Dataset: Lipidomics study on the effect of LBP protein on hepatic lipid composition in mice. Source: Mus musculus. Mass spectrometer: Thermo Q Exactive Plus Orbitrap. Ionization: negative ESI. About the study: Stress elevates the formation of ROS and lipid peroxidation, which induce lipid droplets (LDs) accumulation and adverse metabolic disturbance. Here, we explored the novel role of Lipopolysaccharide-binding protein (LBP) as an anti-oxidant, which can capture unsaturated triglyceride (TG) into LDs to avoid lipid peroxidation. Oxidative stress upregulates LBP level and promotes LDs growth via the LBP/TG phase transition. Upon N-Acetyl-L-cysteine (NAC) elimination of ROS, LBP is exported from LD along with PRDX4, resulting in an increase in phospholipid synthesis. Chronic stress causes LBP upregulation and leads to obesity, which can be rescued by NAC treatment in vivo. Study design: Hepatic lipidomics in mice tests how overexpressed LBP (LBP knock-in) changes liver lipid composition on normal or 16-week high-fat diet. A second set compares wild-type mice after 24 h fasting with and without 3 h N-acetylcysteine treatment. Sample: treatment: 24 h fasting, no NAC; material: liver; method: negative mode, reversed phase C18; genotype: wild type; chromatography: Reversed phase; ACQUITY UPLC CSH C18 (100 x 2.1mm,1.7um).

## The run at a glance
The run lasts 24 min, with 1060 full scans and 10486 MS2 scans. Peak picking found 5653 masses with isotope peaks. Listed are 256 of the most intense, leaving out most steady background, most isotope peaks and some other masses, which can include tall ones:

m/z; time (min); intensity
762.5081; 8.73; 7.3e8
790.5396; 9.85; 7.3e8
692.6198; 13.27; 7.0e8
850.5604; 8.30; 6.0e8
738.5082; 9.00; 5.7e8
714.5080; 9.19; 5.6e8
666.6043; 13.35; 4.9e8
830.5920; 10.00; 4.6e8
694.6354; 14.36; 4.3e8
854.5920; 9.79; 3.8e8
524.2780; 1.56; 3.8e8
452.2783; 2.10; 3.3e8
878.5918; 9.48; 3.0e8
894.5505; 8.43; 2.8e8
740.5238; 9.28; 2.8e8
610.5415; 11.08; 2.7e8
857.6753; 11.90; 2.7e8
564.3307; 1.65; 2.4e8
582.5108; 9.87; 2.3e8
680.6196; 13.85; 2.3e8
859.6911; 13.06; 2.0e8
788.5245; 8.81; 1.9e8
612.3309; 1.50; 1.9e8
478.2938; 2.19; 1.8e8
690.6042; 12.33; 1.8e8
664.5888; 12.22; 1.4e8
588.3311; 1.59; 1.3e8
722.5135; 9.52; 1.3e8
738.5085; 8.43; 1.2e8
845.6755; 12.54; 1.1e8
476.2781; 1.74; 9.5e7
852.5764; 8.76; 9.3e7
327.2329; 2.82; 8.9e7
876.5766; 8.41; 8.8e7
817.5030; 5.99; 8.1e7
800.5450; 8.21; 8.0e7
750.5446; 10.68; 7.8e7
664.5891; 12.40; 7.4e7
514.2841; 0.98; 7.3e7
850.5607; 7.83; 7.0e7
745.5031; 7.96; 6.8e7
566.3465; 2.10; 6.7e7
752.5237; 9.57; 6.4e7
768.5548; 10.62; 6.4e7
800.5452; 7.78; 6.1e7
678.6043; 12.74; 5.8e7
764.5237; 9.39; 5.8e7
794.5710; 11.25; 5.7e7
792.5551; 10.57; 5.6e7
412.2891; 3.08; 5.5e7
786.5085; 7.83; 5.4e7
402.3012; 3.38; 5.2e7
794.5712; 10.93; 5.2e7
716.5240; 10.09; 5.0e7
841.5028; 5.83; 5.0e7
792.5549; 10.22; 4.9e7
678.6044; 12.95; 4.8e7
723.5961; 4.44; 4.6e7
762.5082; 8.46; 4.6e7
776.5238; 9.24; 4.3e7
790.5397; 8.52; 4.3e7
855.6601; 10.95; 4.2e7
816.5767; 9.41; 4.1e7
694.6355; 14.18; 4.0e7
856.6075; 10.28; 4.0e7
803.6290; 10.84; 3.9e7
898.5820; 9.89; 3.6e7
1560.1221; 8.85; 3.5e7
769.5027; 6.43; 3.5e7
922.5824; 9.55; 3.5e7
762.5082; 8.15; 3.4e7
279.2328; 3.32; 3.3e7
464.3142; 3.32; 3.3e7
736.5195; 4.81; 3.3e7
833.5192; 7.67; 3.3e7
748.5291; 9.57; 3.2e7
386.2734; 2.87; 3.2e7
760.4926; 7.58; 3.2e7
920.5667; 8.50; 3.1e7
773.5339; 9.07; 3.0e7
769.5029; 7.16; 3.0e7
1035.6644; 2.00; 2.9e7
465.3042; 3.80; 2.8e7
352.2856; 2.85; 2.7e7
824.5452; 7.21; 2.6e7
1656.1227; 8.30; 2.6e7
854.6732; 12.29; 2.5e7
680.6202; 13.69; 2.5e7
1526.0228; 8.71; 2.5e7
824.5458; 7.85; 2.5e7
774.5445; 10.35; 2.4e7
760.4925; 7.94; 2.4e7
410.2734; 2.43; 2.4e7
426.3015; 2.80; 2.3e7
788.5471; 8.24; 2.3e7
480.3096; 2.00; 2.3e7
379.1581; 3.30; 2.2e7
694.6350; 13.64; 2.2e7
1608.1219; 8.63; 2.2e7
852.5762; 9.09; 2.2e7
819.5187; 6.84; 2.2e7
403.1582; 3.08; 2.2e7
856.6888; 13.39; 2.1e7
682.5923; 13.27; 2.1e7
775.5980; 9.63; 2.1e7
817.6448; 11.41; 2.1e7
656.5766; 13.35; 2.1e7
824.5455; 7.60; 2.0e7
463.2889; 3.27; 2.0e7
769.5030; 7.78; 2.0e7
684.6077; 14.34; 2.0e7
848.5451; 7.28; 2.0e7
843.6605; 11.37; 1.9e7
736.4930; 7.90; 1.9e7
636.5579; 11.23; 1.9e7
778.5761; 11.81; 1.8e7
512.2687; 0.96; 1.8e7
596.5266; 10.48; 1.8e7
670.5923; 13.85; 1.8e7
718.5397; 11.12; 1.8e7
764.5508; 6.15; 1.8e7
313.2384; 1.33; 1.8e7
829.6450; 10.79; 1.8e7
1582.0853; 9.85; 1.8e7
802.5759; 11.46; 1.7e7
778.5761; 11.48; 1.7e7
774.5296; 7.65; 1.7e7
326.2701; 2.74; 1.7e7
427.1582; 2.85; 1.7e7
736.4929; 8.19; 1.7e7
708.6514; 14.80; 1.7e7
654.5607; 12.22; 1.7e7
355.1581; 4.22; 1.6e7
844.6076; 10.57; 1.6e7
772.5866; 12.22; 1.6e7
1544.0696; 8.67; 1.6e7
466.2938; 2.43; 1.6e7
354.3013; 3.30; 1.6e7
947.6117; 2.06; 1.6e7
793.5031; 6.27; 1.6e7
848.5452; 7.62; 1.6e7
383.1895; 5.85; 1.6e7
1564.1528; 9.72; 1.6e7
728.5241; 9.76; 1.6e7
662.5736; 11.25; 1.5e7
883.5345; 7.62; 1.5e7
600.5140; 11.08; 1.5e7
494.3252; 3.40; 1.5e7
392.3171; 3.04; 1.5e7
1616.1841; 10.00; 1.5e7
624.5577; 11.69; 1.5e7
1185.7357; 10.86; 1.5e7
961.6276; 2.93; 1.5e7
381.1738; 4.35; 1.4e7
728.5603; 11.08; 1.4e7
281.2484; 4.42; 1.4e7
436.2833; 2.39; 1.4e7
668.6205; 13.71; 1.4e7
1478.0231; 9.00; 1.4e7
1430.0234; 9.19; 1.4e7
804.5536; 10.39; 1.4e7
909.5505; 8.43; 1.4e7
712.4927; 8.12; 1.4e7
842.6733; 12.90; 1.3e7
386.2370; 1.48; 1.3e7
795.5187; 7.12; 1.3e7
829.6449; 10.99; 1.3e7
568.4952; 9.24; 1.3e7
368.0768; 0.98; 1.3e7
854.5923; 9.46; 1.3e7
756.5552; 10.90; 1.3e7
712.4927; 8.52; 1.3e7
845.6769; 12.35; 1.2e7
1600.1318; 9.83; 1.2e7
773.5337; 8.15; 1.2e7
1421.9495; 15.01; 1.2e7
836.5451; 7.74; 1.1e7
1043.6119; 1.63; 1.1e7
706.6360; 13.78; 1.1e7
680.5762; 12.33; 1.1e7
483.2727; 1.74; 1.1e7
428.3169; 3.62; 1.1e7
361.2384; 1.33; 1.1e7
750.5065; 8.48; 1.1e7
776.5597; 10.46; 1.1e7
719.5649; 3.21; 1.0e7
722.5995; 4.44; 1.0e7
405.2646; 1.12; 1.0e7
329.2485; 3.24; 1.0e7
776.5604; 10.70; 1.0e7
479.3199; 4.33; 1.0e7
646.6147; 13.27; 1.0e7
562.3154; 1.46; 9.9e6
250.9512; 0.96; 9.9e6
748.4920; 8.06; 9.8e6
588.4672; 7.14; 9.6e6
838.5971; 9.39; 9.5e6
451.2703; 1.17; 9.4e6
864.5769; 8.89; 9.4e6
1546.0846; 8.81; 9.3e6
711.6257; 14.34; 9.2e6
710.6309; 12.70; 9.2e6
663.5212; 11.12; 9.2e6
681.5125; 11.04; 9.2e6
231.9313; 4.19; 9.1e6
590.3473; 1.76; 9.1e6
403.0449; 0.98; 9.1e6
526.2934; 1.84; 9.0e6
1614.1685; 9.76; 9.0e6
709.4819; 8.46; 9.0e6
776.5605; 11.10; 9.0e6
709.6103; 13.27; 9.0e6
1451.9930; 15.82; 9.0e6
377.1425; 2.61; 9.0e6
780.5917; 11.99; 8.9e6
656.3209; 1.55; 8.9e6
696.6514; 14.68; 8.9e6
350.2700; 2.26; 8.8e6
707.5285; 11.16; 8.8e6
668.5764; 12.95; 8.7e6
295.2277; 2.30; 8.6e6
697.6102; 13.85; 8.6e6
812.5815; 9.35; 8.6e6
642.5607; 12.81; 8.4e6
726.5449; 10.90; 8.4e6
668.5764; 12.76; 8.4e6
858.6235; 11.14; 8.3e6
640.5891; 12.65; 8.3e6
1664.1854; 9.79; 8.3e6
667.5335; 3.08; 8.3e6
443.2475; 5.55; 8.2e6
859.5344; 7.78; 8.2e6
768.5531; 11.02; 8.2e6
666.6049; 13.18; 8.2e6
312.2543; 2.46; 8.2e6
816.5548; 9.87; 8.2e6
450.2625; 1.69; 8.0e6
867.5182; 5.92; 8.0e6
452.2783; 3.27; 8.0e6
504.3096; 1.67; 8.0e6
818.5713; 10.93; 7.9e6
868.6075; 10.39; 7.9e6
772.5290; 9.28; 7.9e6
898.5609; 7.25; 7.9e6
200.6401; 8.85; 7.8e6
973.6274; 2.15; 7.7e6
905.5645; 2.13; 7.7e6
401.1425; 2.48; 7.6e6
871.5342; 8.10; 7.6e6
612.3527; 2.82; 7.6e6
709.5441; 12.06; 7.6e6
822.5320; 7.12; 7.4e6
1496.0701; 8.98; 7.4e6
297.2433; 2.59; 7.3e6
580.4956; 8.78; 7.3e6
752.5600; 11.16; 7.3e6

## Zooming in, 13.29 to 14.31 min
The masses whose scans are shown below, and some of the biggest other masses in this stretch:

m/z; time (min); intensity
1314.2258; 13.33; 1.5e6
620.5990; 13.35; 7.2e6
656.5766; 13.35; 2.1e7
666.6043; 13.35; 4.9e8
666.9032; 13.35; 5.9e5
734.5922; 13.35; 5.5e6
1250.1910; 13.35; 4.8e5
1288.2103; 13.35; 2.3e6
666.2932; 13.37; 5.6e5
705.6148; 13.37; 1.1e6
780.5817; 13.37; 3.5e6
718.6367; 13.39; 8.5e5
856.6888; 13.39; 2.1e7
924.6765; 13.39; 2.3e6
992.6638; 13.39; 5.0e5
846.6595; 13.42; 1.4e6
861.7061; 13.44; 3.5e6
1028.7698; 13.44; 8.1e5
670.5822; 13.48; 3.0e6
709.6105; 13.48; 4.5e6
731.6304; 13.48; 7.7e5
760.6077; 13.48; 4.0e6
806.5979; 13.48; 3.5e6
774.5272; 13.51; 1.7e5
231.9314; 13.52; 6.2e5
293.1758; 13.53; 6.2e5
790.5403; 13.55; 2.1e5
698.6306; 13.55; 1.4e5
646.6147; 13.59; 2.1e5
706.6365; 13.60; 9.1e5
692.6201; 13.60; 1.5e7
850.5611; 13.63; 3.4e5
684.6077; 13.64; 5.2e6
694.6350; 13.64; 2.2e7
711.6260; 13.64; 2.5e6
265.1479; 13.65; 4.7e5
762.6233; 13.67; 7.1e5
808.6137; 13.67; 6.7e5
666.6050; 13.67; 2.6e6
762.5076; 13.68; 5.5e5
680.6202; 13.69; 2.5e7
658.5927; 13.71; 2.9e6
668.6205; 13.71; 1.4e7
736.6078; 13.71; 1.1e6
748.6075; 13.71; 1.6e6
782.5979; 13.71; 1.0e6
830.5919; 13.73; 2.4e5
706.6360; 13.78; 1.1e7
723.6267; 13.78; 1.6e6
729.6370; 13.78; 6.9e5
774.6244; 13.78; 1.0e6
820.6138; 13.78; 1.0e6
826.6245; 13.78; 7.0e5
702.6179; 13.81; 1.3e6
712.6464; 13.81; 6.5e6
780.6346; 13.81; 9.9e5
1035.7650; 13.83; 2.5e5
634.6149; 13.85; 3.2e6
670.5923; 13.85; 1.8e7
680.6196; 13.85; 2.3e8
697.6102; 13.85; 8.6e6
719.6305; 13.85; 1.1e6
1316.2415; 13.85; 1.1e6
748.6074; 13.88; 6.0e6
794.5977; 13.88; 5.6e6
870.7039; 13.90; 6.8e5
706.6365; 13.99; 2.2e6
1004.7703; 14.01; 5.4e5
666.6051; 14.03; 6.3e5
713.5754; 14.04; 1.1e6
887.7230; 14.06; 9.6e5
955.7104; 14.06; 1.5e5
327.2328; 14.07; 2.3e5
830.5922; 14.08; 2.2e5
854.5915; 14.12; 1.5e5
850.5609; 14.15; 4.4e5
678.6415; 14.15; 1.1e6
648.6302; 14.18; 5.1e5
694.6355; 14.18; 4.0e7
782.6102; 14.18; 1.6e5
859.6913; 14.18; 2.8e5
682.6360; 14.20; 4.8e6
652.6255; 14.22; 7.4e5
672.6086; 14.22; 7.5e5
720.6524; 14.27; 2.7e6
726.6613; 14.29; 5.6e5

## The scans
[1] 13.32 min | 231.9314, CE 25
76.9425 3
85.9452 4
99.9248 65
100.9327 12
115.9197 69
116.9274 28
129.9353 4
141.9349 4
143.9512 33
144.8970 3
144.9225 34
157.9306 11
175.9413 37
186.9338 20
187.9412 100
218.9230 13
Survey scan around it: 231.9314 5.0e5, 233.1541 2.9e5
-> Reads as inorganic or metal-containing ion.

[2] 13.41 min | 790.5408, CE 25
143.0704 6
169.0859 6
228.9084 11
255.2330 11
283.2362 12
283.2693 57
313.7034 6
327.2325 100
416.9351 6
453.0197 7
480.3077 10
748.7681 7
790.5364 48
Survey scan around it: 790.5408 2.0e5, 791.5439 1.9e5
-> Ion C45H77NO8P-, likely [M-H]- of C45H78NO8P; structure open. Likely class: Glycerophospholipids. A better scan would help confirm this.
Annotated peaks: 143.0704 C7H11O3- | 169.0859 C9H13O3- | 255.2330 C16H31O2- | 327.2325 C22H31O2- | 480.3077 C23H47NO7P- | 790.5364 C45H77NO8P- precursor

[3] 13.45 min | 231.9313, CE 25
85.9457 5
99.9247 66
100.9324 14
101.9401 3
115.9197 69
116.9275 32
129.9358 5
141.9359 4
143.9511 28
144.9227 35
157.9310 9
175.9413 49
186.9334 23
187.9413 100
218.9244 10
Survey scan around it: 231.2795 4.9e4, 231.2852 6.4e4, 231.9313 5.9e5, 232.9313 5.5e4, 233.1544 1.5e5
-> Reads as inorganic or metal-containing ion.

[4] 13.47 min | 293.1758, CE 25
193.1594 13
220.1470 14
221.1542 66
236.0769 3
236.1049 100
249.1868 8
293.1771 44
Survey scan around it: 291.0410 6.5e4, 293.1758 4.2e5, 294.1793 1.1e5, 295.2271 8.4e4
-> Composition C17H25O4-; not identified further.
Annotated peaks: 193.1594 C13H21O- | 220.1470 C14H20O2-• | 221.1542 C14H21O2- (loss of C3H4O2) | 236.1049 C13H16O4-• | 249.1868 C16H25O2- (loss of CO2) | 293.1771 C17H25O4- precursor

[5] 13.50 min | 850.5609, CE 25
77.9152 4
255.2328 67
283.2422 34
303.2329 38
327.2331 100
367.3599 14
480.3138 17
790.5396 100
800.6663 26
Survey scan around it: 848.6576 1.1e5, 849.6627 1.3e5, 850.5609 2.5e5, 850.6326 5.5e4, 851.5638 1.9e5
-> Fragments are those of a phosphatidylcholine. Mass fits PC 16:0_22:6, C46H80NO8P, as [M+HCOO]-. Chain lengths come from the fragments; sn-positions and double-bond positions are open.
Annotated peaks: 255.2328 C16H31O2- | 283.2422 C21H31- | 303.2329 C20H31O2- | 327.2331 C22H31O2- | 790.5396 C45H77NO8P- (loss of C2H4O2)

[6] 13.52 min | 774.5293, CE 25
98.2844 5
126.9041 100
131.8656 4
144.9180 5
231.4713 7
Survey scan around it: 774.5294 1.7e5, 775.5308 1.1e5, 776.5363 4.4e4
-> Best ion formula, uncertain: C41H77NO10P-. Much of the strong signal is not assigned to this ion.

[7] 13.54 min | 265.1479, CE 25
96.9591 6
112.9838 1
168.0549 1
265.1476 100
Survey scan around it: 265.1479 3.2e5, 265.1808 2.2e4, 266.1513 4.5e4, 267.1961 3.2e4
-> Best ion formula, uncertain: C12H25O4S-.
Annotated peaks: 96.9591 HO4S- | 265.1476 C12H25O4S- precursor

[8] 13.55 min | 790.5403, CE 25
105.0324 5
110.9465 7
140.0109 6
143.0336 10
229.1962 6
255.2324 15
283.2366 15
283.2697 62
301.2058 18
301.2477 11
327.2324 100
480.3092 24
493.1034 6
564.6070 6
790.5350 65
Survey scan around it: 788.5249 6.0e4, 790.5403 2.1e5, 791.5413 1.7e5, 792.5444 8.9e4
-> Ion C45H77NO8P-, likely [M-H]- of C45H78NO8P; structure open. Likely class: Glycerophospholipids.
Annotated peaks: 140.0109 C2H7NO4P- | 229.1962 C17H25- | 255.2324 C16H31O2- | 327.2324 C22H31O2- | 480.3092 C23H47NO7P- | 790.5350 C45H77NO8P- precursor

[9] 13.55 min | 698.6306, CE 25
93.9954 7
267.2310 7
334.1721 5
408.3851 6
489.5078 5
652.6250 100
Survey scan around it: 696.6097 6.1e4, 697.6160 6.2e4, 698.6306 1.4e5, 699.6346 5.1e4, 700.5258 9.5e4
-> Composition C42H84NO6-; not identified further.
Annotated peaks: 408.3851 C26H50NO2- | 652.6250 C41H82NO4- (loss of CH2O2)

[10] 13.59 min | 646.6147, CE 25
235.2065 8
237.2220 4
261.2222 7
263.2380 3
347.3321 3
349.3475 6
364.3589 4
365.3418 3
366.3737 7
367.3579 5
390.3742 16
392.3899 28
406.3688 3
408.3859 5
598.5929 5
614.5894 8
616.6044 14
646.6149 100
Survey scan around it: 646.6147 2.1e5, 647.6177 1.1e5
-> Composition C42H80NO3-; not identified further.
Annotated peaks: 235.2065 C16H27O- | 237.2220 C16H29O- | 261.2222 C18H29O- | 263.2380 C18H31O- | 347.3321 C24H43O- | 349.3475 C24H45O- | 364.3589 C24H46NO- | 365.3418 C24H45O2- | 366.3737 C24H48NO- | 367.3579 C24H47O2- | 390.3742 C26H48NO- | 392.3899 C26H50NO- | 406.3688 C26H48NO2- | 598.5929 C41H76NO- (loss of CH4O2) | 614.5894 C41H76NO2- (loss of CH4O) | 616.6044 C41H78NO2- (loss of CH2O) | 646.6149 C42H80NO3- precursor

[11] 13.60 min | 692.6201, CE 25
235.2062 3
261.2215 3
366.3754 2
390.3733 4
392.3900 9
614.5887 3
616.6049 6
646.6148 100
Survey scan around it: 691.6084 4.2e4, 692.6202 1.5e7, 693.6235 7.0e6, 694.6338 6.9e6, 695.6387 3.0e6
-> Composition C43H82NO5-; not identified further.
Annotated peaks: 390.3733 C26H48NO- | 392.3900 C26H50NO- | 616.6049 C41H78NO2- (loss of C2H4O3) | 646.6148 C42H80NO3- (loss of CH2O2)

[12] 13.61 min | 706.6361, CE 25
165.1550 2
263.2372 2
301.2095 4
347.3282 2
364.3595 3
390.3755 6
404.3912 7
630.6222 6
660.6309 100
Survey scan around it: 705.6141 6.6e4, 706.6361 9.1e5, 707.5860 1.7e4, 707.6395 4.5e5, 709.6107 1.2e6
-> Composition C44H84NO5-; not identified further. Likely class: Sphingolipids.
Annotated peaks: 660.6309 C43H82NO3- (loss of CH2O2)

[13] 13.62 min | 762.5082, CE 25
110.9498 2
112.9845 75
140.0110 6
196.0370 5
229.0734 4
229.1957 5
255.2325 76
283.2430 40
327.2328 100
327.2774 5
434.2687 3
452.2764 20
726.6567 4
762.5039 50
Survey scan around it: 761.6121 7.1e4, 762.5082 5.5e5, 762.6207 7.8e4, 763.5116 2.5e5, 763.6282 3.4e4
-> phosphatidylethanolamine; PE 16:0_22:6; C43H74NO8P; [M-H]-. Chain lengths come from the fragments; sn-positions and double-bond positions are open.
Annotated peaks: 140.0110 C2H7NO4P- | 196.0370 C5H11NO5P- | 229.1957 C17H25- | 255.2325 C16H31O2- | 283.2430 C21H31- | 327.2328 C22H31O2- | 762.5039 C43H73NO8P- precursor

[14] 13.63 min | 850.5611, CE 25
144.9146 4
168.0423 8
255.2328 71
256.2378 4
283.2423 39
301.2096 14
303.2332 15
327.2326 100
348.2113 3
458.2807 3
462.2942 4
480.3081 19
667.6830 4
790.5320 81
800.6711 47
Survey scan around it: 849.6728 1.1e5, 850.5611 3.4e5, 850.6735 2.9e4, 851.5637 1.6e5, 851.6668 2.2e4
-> [M+HCOO]- of PC 38:6, C46H80NO8P.
Annotated peaks: 168.0423 C4H11NO4P- | 255.2328 C16H31O2- | 283.2423 C21H31- | 303.2332 C20H31O2- | 327.2326 C22H31O2- | 480.3081 C23H47NO7P-

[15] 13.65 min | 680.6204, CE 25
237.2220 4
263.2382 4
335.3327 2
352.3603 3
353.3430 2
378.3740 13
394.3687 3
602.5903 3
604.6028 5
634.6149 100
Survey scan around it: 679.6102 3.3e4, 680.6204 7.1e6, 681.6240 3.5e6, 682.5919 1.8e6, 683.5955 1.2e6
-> Composition C42H82NO5-; not identified further. Likely class: Sphingolipids.
Annotated peaks: 237.2220 C16H29O- | 378.3740 C25H48NO- | 604.6028 C40H78NO2- (loss of C2H4O3) | 634.6149 C41H80NO3- (loss of CH2O2)

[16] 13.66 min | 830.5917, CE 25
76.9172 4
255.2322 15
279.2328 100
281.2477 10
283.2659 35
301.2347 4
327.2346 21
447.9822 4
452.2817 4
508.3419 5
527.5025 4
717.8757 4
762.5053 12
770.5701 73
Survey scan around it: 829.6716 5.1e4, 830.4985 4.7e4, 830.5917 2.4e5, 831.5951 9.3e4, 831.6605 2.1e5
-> Ion C45H85NO10P-, likely [M+HCOO]- of C44H84NO8P; structure open. Likely class: Glycerophospholipids.
Annotated peaks: 255.2322 C16H31O2- | 279.2328 C18H31O2- | 281.2477 C18H33O2- | 508.3419 C25H51NO7P- | 770.5701 C43H81NO8P- (loss of C2H4O2)

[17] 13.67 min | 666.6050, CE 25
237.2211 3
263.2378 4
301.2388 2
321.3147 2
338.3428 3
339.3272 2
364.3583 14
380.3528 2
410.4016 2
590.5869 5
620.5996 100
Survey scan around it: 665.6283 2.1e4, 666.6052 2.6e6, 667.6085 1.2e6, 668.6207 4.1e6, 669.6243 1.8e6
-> Composition C41H80NO5-; not identified further. Likely class: Sphingolipids.
Annotated peaks: 364.3583 C24H46NO- | 590.5869 C39H76NO2- (loss of C2H4O3) | 620.5996 C40H78NO3- (loss of CH2O2)

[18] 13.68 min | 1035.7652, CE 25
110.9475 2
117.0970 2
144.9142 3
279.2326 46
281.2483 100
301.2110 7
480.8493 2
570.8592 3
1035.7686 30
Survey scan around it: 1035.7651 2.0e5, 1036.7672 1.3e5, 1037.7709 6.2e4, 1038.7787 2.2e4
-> Best ion formula, uncertain: C60H108O11P-.
Annotated peaks: 279.2326 C18H31O2- | 281.2483 C18H33O2- | 1035.7686 C60H108O11P- precursor

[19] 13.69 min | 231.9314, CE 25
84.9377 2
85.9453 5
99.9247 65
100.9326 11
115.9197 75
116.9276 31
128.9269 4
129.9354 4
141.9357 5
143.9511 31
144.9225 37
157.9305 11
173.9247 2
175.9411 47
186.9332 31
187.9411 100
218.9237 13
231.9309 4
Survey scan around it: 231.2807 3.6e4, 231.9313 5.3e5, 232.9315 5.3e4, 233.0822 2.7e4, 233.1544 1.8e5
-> Reads as inorganic or metal-containing ion.

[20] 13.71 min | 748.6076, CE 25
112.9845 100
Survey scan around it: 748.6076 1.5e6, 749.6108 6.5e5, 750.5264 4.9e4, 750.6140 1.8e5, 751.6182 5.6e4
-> Elutes with scan 15, and the two masses fit one molecule, C42H83NO5, as [M-H]- there and [M-H+HCOONa]- here. Without that clue: Likely the lipid Cer 41:1;O2 (C41H81NO3, [M+CF3COO]-). This ion alone may not settle the call.
Annotated peaks: 112.9845 C2F3O2-

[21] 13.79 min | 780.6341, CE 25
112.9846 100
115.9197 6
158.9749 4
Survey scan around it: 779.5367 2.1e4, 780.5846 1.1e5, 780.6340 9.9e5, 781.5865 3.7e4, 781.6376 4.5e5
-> Best ion formula, uncertain: C44H87NNaO8-. This ion alone may not settle the call.
Annotated peaks: 112.9846 C2H2NaO4-

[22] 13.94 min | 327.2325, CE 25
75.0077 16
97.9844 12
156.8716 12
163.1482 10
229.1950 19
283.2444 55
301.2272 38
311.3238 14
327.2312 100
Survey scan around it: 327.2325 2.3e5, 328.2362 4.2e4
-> Best ion formula, uncertain: C22H31O2-. A better scan would help confirm this.

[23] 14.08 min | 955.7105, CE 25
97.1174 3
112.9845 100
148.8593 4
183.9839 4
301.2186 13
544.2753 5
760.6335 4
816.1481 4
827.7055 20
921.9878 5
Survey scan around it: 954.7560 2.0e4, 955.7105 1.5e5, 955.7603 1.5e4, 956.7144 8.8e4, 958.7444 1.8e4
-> Best ion formula, uncertain: C51H101N2NaO10P-. This ion alone may not settle the call.

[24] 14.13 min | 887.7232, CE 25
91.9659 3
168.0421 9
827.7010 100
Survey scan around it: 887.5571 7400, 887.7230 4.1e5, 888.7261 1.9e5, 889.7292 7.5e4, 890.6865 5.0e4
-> Lipid: SM 44:1;O2 (C49H99N2O6P, [M+HCOO]-). Sum composition; the individual chains are not resolved.
Annotated peaks: 168.0421 C4H11NO4P- | 827.7010 C48H96N2O6P- (loss of C2H4O2)

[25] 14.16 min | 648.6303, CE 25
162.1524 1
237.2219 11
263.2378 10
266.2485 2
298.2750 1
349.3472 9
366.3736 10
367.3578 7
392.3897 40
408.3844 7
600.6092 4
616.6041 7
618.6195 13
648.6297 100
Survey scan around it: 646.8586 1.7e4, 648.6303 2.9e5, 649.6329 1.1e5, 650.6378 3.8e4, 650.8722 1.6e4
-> Lipid Cer 42:1;O2 (C42H83NO3, [M-H]-), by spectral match.
Annotated peaks: 237.2219 C16H29O- | 263.2378 C18H31O- | 266.2485 C17H32NO- | 298.2750 C18H36NO2- | 349.3472 C24H45O- | 366.3736 C24H48NO- | 367.3578 C24H47O2- | 392.3897 C26H50NO- | 408.3844 C26H50NO2- | 648.6297 C42H82NO3- precursor

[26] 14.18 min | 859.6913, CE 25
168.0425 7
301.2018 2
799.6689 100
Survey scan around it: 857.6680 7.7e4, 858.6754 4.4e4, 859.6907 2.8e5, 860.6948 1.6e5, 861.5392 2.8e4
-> [M+HCOO]- of SM 42:1;O2, C47H95N2O6P (rule-based lipid annotation). Only the total of carbons and double bonds is known.
Annotated peaks: 168.0425 C4H11NO4P- | 799.6689 C46H92N2O6P- (loss of C2H4O2)

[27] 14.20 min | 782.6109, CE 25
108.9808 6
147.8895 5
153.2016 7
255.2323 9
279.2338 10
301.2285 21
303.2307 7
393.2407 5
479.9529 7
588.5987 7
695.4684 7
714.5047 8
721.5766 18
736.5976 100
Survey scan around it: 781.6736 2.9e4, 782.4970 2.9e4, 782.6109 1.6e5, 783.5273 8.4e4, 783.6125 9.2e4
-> Best ion formula, uncertain: C43H83F3NO7-. This ion alone may not settle the call.

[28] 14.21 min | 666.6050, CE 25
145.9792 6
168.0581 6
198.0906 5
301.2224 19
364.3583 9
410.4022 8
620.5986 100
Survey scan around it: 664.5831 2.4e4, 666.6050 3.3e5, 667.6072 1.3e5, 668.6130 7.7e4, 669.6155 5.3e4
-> Composition C41H80NO5-; not identified further. Likely class: Sphingolipids.
Annotated peaks: 364.3583 C24H46NO- | 620.5986 C40H78NO3- (loss of CH2O2)

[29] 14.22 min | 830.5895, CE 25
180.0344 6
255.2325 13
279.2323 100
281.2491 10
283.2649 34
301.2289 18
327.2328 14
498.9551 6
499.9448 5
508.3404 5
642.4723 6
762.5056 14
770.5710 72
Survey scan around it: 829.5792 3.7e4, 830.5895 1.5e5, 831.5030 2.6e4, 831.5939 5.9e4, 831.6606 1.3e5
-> [M+HCOO]- of PC 18:0_18:2, C44H84NO8P (rule-based lipid annotation). Double-bond positions are not determined.
Annotated peaks: 255.2325 C16H31O2- | 279.2323 C18H31O2- | 281.2491 C18H33O2- | 283.2649 C18H35O2- | 327.2328 C22H31O2- | 508.3404 C25H51NO7P- | 642.4723 C32H69NO9P- | 770.5710 C43H81NO8P- (loss of C2H4O2)

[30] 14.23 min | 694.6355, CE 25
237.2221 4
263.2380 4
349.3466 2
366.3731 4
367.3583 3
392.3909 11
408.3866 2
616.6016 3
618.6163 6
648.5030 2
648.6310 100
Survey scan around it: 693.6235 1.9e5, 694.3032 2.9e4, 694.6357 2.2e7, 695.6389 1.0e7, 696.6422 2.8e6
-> Comes out with scan 25, and together they fit one molecule, C42H83NO3, as [M-H]- there and [M+HCOO]- here. So this ion is probably C43H84NO5-.
Annotated peaks: 648.6310 C42H82NO3- (loss of CH2O2)

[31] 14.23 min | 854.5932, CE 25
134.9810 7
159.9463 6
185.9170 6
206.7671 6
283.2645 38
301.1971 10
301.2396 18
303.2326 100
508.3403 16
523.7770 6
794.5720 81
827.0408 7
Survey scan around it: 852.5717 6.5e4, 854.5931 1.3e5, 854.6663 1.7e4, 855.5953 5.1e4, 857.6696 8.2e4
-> [M+HCOO]- of PC 18:0_20:4, C46H84NO8P (rule-based lipid annotation). Chain lengths come from the fragments; sn-positions and double-bond positions are open.
Annotated peaks: 283.2645 C18H35O2- | 303.2326 C20H31O2- | 508.3403 C25H51NO7P- | 794.5720 C45H81NO8P- (loss of C2H4O2)

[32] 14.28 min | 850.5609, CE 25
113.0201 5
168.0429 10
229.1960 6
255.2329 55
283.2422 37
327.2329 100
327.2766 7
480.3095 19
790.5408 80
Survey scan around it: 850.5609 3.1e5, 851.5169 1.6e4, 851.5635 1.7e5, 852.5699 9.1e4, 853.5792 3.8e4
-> phosphatidylcholine; PC 16:0_22:6; C46H80NO8P; [M+HCOO]-. Chain lengths come from the fragments; sn-positions and double-bond positions are open.
Annotated peaks: 168.0429 C4H11NO4P- | 229.1960 C17H25- | 255.2329 C16H31O2- | 283.2422 C21H31- | 327.2329 C22H31O2- | 480.3095 C23H47NO7P- | 790.5408 C45H77NO8P- (loss of C2H4O2)

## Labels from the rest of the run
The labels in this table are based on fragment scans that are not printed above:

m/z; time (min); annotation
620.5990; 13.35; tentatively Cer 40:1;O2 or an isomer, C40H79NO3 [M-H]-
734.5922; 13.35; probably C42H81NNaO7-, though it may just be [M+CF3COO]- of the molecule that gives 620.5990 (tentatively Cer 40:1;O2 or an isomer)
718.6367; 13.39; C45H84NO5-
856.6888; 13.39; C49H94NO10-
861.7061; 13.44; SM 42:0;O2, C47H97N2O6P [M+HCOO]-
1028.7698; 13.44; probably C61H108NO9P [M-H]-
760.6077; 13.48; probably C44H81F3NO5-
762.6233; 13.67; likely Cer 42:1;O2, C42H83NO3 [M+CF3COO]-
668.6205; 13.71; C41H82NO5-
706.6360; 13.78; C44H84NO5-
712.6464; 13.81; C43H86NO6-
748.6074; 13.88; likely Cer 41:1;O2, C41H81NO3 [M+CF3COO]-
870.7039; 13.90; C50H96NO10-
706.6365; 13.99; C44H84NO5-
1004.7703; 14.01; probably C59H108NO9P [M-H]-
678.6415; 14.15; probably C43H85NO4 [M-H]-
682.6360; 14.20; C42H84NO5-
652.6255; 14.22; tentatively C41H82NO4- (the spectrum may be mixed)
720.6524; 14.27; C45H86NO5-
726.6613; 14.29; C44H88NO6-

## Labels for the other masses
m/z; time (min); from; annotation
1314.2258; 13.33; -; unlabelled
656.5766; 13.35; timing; probably [M+Cl]- of the molecule that gives 620.5990 (tentatively Cer 40:1;O2 or an isomer)
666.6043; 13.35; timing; probably [M+HCOO]- of the molecule that gives 620.5990 (tentatively Cer 40:1;O2 or an isomer)
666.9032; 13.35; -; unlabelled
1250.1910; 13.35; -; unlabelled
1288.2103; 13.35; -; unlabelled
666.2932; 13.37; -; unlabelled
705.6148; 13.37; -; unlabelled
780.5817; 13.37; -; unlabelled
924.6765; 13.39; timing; probably [M+HCOO+HCOONa]- of the molecule that gives 856.6888 (C48H93NO8)
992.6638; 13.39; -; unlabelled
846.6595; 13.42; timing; probably [M+Cl]- of the molecule that gives 856.6888 (C48H93NO8)
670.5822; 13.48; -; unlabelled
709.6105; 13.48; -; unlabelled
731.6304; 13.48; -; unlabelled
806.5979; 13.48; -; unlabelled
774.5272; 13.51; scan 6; tentatively C41H77NO10P- (the spectrum may be mixed)
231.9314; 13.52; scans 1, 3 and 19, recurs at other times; probably an inorganic or metal-containing ion (perhaps background, or a peak's tail)
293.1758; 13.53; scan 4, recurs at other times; C17H25O4- (perhaps background, or a peak's tail)
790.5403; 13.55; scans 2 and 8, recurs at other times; probably C45H78NO8P [M-H]- (perhaps background, or a peak's tail)
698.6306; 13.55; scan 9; C42H84NO6-
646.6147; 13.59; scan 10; C42H80NO3-
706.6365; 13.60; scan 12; C44H84NO5-
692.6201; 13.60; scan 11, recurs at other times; C43H82NO5- (perhaps background, or a peak's tail)
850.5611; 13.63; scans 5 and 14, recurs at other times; PC 16:0_22:6, C46H80NO8P [M+HCOO]- (perhaps background, or a peak's tail)
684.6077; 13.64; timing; probably [M+Cl]- of the molecule that gives 762.6233 (likely Cer 42:1;O2)
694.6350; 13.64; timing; probably [M+HCOO]- of the molecule that gives 762.6233 (likely Cer 42:1;O2)
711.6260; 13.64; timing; probably [M+NO3]- of the molecule that gives 762.6233 (likely Cer 42:1;O2)
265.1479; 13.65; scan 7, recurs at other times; tentatively C12H25O4S- (perhaps background, or a peak's tail)
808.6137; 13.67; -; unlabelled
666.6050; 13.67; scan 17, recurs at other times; C41H80NO5- (perhaps background, or a peak's tail)
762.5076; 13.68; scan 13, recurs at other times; PE 16:0_22:6, C43H74NO8P [M-H]- (perhaps background, or a peak's tail)
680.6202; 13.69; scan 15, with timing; probably [M+HCOO]- of the molecule that gives 748.6075 (likely Cer 41:1;O2)
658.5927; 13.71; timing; probably [M+Cl]- of the molecule that gives 668.6205 (C40H81NO3)
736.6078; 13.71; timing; probably [M+HCOO+HCOONa]- of the molecule that gives 668.6205 (C40H81NO3)
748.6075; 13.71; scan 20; likely Cer 41:1;O2, C41H81NO3 [M+CF3COO]-
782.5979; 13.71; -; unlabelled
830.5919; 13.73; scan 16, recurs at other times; probably C44H84NO8P [M+HCOO]- (perhaps background, or a peak's tail)
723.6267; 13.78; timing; probably [M+NO3]- of the molecule that gives 706.6360 (C43H83NO3)
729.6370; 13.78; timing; probably [M+NO3]- of the molecule that gives 712.6464 (C42H85NO4)
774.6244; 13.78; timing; probably [M+HCOO+HCOONa]- of the molecule that gives 706.6360 (C43H83NO3)
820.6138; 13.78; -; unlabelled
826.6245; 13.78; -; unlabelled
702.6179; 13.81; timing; probably [M+Cl]- of the molecule that gives 712.6464 (C42H85NO4)
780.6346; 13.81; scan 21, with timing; probably [M+HCOO+HCOONa]- of the molecule that gives 712.6464 (C42H85NO4)
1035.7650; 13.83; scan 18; tentatively C60H108O11P-
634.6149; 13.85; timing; probably [M-H]- of the molecule that gives 748.6074 (likely Cer 41:1;O2)
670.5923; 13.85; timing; probably [M+Cl]- of the molecule that gives 748.6074 (likely Cer 41:1;O2)
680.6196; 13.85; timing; probably [M+HCOO]- of the molecule that gives 748.6074 (likely Cer 41:1;O2)
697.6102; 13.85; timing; probably [M+NO3]- of the molecule that gives 748.6074 (likely Cer 41:1;O2)
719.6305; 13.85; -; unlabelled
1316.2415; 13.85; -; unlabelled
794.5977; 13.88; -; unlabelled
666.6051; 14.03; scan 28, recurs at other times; C41H80NO5- (perhaps background, or a peak's tail)
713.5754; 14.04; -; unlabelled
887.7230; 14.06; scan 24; SM 44:1;O2, C49H99N2O6P [M+HCOO]-
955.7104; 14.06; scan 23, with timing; probably [M+HCOO+HCOONa]- of the molecule that gives 887.7230 (SM 44:1;O2)
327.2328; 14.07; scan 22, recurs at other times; tentatively C22H31O2- (perhaps background, or a peak's tail)
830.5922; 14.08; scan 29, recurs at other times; PC 18:0_18:2, C44H84NO8P [M+HCOO]- (perhaps background, or a peak's tail)
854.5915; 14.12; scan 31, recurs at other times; PC 18:0_20:4, C46H84NO8P [M+HCOO]- (perhaps background, or a peak's tail)
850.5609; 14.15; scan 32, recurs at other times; PC 16:0_22:6, C46H80NO8P [M+HCOO]- (perhaps background, or a peak's tail)
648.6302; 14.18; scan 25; putatively Cer 42:1;O2, C42H83NO3 [M-H]-
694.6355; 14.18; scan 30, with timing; probably [M+HCOO]- of the molecule that gives 648.6302 (putatively Cer 42:1;O2)
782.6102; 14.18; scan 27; tentatively C43H83F3NO7-
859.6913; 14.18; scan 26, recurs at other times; SM 42:1;O2, C47H95N2O6P [M+HCOO]- (perhaps background, or a peak's tail)
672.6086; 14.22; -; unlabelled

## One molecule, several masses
- At 13.35 min, 3 masses probably come from one molecule, tentatively Cer 40:1;O2 or an isomer (C40H79NO3): 620.5990 [M-H]-, 666.6043 [M+HCOO]- and 656.5766 [M+Cl]-.
- At 13.39 min, 3 masses probably come from one molecule, C48H93NO8: 856.6888 [M+HCOO]-, 846.6595 [M+Cl]- and 924.6765 [M+HCOO+HCOONa]-.
- At 13.67 min, 4 masses probably come from one molecule, likely Cer 42:1;O2 (C42H83NO3): 762.6233 [M+CF3COO]-, 694.6350 [M+HCOO]-, 684.6077 [M+Cl]- and 711.6260 [M+NO3]-.
- At 13.71 min, 2 masses probably come from one molecule, likely Cer 41:1;O2 (C41H81NO3): 748.6075 [M+CF3COO]- and 680.6202 [M+HCOO]-.
- At 13.71 min, 3 masses probably come from one molecule, C40H81NO3: 668.6205 [M+HCOO]-, 658.5927 [M+Cl]- and 736.6078 [M+HCOO+HCOONa]-.
- At 13.78 min, 3 masses probably come from one molecule, C43H83NO3: 706.6360 [M+HCOO]-, 723.6267 [M+NO3]- and 774.6244 [M+HCOO+HCOONa]-.
- At 13.81 min, 4 masses probably come from one molecule, C42H85NO4: 712.6464 [M+HCOO]-, 702.6179 [M+Cl]-, 729.6370 [M+NO3]- and 780.6346 [M+HCOO+HCOONa]-.
- At 13.88 min, 5 masses probably come from one molecule, likely Cer 41:1;O2 (C41H81NO3): 748.6074 [M+CF3COO]-, 634.6149 [M-H]-, 680.6196 [M+HCOO]-, 670.5923 [M+Cl]- and 697.6102 [M+NO3]-.
- At 14.06 min, 2 masses probably come from one molecule, SM 44:1;O2 (C49H99N2O6P): 887.7230 [M+HCOO]- and 955.7104 [M+HCOO+HCOONa]-.
- At 14.18 min, 2 masses probably come from one molecule, putatively Cer 42:1;O2 (C42H83NO3): 648.6302 [M-H]- and 694.6355 [M+HCOO]-.